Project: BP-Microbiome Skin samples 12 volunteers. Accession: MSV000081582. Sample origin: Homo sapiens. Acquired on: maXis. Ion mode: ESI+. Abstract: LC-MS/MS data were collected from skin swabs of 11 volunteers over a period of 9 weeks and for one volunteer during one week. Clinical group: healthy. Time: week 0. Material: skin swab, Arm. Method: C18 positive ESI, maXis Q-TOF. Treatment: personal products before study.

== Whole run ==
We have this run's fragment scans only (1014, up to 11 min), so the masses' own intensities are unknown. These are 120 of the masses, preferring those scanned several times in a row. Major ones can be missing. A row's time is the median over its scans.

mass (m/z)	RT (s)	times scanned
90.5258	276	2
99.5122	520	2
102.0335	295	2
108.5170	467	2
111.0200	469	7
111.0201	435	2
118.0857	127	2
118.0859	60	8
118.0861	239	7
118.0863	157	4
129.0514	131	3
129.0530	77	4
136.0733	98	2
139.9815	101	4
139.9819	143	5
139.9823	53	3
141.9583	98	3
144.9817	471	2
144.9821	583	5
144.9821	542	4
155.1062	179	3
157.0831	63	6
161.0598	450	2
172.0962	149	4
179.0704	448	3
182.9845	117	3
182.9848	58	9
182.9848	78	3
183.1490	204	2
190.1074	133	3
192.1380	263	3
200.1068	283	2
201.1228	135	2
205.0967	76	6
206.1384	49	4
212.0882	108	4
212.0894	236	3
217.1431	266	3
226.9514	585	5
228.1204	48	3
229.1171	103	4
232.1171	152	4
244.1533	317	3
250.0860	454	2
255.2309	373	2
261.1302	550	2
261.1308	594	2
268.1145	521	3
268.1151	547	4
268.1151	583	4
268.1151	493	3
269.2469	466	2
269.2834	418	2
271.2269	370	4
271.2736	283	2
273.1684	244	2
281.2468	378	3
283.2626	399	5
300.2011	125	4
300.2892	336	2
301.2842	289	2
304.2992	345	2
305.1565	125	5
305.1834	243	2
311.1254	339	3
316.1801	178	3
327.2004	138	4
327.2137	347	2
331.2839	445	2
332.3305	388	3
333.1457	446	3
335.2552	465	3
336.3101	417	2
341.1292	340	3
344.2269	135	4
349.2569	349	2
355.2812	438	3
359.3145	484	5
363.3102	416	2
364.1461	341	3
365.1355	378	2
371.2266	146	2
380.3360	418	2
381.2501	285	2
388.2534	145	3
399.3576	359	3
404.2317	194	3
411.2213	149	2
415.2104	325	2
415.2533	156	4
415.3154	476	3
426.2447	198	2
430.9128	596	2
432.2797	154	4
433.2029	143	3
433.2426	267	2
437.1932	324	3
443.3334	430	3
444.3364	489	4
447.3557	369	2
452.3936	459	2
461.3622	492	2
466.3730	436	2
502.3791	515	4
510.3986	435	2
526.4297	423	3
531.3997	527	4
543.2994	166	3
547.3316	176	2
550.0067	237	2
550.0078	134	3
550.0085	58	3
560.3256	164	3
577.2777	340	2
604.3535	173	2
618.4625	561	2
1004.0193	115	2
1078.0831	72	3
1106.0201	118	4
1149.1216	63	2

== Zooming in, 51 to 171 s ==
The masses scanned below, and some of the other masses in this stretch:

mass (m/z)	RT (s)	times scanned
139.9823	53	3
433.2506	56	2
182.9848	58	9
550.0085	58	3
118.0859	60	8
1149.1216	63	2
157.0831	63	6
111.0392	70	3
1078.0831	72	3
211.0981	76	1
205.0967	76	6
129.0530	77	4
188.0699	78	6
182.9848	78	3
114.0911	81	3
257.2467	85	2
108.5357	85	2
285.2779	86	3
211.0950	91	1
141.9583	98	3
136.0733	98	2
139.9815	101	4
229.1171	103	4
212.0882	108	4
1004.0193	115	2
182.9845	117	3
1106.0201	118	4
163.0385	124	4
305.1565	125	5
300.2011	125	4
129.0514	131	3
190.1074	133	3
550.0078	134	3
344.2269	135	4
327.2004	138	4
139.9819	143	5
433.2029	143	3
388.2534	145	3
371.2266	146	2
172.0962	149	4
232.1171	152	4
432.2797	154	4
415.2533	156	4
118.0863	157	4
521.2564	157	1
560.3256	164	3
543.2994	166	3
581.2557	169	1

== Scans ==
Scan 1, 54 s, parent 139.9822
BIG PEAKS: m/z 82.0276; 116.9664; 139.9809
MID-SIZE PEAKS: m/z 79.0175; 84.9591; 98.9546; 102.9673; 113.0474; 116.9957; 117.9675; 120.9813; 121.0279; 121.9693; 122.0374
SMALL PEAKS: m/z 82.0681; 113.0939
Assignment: Likely inorganic or metal-containing ion. This scan alone may not settle the call.

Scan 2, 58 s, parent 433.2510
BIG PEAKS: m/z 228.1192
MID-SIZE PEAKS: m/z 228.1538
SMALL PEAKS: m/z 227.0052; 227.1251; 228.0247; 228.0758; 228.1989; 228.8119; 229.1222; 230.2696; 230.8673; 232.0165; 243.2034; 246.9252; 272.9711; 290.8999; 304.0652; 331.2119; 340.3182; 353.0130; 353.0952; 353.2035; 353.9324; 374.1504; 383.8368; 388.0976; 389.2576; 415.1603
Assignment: Tentatively Dexpanthenol, CC(C)(CO)C(O)C(=O)NCCCO or a related isomer (C9H19NO4, [2M+Na]+). Another ion of the same compound would help confirm this.
Fragment ions:
- 228.1192 C9H19NNaO4+
- 331.2119 C17H31O6+

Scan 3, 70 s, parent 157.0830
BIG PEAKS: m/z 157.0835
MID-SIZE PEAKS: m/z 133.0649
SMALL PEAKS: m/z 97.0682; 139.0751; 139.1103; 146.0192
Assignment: Tentative composition C6H14NaO3+. Another ion of the same compound would help confirm this.

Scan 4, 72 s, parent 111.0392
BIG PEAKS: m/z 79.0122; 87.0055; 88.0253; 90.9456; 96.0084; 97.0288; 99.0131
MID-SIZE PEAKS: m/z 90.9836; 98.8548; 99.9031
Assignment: Mass differences fit CH4O to 79.0122. No confident formula. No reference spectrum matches.

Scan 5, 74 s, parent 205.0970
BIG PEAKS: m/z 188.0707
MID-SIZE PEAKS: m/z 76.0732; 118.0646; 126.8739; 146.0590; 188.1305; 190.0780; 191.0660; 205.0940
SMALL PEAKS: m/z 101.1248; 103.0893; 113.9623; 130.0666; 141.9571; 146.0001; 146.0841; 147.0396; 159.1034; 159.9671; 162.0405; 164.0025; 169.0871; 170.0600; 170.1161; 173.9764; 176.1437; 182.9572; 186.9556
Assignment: C11H13N2O2+; most likely C11H12N2O2 as [M+H]+. No structure assigned.

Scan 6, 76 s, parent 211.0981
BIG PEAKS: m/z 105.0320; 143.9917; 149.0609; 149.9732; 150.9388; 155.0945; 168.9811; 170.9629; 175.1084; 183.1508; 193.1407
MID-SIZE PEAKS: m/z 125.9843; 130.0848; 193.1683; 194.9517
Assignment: Composition C11H15O4+; not identified further. This scan alone may not settle the call. Much of the strong signal is not assigned to this ion.

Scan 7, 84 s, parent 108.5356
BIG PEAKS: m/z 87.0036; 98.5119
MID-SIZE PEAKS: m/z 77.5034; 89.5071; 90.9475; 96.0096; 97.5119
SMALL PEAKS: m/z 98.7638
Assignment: Likely inorganic or metal-containing ion. This scan alone may not settle the call.

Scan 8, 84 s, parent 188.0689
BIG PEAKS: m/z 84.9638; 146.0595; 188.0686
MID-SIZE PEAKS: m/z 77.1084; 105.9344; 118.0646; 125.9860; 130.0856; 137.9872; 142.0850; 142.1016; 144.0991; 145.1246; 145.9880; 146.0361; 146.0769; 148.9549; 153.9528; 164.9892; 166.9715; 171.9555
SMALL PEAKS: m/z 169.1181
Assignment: Elutes with scan 5, and together they fit one molecule, C11H12N2O2, as [M+H]+ there and [M+H-NH3]+ here. The ion is then C11H10NO2+.

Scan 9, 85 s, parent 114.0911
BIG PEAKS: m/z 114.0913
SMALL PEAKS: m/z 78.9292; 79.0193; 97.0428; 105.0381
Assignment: Tentative composition C6H12NO+.

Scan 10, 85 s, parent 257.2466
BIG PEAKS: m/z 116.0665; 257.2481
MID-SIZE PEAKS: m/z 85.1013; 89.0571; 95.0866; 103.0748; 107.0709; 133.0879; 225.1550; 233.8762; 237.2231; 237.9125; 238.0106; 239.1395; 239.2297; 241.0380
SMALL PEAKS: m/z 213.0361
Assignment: Tentative composition C16H33O2+. This scan alone may not settle the call. Much of the strong signal is not assigned to this ion.

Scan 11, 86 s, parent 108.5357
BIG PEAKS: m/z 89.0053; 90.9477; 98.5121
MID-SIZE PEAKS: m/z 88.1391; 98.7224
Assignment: Likely inorganic or metal-containing ion. This scan alone may not settle the call.

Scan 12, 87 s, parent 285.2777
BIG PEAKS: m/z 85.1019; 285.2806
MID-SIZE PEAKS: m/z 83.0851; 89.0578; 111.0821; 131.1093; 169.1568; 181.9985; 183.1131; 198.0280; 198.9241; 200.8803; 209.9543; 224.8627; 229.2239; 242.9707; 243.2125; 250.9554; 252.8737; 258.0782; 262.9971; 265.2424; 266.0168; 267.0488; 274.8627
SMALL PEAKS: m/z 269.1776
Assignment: Tentative composition C18H37O2+. Much of the strong signal is not assigned to this ion.

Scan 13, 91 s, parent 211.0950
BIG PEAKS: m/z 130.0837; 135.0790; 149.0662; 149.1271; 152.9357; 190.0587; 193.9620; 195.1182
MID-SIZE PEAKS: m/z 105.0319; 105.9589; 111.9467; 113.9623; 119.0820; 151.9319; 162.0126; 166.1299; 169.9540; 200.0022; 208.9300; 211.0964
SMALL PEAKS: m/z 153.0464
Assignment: Tentative composition C11H15O4+. This scan alone may not settle the call. Much of the strong signal is not assigned to this ion.

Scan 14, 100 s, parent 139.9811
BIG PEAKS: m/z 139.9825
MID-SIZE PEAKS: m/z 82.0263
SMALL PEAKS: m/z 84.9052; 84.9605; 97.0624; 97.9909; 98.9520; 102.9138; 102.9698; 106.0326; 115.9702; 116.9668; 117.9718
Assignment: Likely inorganic or metal-containing ion. This scan alone may not settle the call.

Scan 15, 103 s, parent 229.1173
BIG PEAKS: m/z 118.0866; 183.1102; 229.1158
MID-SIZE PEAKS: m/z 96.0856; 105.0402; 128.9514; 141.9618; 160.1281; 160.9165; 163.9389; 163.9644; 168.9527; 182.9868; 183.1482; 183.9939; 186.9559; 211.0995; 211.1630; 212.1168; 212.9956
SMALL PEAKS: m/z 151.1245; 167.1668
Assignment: Composition C10H17N2O4+; not identified further. This scan alone may not settle the call. Much of the strong signal is not assigned to this ion.

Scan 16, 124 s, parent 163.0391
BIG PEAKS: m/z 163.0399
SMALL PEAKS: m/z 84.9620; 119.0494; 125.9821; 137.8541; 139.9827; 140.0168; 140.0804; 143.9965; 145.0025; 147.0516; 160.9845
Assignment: Tentative composition C9H7O3+.

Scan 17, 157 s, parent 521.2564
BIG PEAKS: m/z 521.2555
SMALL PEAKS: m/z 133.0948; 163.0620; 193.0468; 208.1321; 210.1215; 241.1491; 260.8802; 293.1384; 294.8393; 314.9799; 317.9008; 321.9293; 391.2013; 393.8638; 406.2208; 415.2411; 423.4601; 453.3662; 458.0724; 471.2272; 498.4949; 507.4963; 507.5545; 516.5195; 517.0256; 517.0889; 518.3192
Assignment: Tentative composition C22H42NaO12+. Another ion of the same compound would help confirm this.

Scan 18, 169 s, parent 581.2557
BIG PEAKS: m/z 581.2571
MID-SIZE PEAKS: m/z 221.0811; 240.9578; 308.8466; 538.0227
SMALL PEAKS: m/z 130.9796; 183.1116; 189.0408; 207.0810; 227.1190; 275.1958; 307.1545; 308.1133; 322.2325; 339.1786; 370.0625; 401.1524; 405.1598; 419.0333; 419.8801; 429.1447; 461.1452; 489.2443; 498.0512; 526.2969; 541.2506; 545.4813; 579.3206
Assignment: Tentative composition C24H46KO13+. Another ion of the same compound would help confirm this.

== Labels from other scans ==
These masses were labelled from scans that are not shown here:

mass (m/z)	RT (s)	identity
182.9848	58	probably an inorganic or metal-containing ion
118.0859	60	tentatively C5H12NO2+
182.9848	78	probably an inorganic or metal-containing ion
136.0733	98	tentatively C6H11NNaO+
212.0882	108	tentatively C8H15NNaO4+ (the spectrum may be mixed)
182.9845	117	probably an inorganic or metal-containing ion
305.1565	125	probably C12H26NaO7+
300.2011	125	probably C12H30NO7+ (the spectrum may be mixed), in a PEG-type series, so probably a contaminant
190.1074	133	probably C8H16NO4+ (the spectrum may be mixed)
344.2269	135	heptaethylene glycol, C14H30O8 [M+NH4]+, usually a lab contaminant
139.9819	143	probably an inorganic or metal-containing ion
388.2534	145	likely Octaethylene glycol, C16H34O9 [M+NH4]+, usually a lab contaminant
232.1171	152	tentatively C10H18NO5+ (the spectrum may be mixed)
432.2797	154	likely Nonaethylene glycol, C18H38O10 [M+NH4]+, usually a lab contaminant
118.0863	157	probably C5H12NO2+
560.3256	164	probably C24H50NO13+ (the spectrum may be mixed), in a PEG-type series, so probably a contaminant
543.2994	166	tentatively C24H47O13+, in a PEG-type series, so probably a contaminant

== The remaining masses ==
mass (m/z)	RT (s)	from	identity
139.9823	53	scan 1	probably an inorganic or metal-containing ion
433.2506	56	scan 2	tentatively Dexpanthenol or an isomer, C9H19NO4 [2M+Na]+
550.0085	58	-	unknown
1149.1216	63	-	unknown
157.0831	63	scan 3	tentatively C6H14NaO3+
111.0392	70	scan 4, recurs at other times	unknown (perhaps background, or a peak's tail)
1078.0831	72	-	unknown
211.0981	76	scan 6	probably C11H15O4+ (the spectrum may be mixed)
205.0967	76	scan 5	probably C11H12N2O2 [M+H]+
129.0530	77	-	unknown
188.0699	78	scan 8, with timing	probably [M+H-NH3]+ of the molecule that gives 205.0967 (C11H12N2O2)
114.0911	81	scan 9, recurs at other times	tentatively C6H12NO+ (perhaps background, or a peak's tail)
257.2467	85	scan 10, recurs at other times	tentatively C16H33O2+ (the spectrum may be mixed) (perhaps background, or a peak's tail)
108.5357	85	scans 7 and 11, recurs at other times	probably an inorganic or metal-containing ion (perhaps background, or a peak's tail)
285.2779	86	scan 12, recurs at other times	tentatively C18H37O2+ (the spectrum may be mixed) (perhaps background, or a peak's tail)
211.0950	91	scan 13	tentatively C11H15O4+ (the spectrum may be mixed)
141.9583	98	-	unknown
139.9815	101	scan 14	probably an inorganic or metal-containing ion
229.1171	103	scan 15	probably C10H17N2O4+ (the spectrum may be mixed)
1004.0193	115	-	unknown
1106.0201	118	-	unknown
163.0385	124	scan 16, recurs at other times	tentatively C9H7O3+ (perhaps background, or a peak's tail)
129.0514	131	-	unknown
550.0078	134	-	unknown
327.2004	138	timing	probably [M+H]+ of the molecule that gives 344.2269 (heptaethylene glycol), usually a lab contaminant
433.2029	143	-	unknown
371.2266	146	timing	probably [M+H]+ of the molecule that gives 388.2534 (likely Octaethylene glycol), usually a lab contaminant
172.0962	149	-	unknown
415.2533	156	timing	probably [M+H]+ of the molecule that gives 432.2797 (likely Nonaethylene glycol), usually a lab contaminant
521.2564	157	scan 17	tentatively C22H42NaO12+
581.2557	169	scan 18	tentatively C24H46KO13+

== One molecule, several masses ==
- At 76 s, 2 masses probably come from one molecule, C11H12N2O2: 205.0967 [M+H]+ and 188.0699 [M+H-NH3]+.
- At 135 s, 2 masses probably come from one molecule, heptaethylene glycol (C14H30O8), usually a lab contaminant: 344.2269 [M+NH4]+ and 327.2004 [M+H]+.
- At 145 s, 2 masses probably come from one molecule, likely Octaethylene glycol (C16H34O9), usually a lab contaminant: 388.2534 [M+NH4]+ and 371.2266 [M+H]+.
- At 154 s, 2 masses probably come from one molecule, likely Nonaethylene glycol (C18H38O10), usually a lab contaminant: 432.2797 [M+NH4]+ and 415.2533 [M+H]+.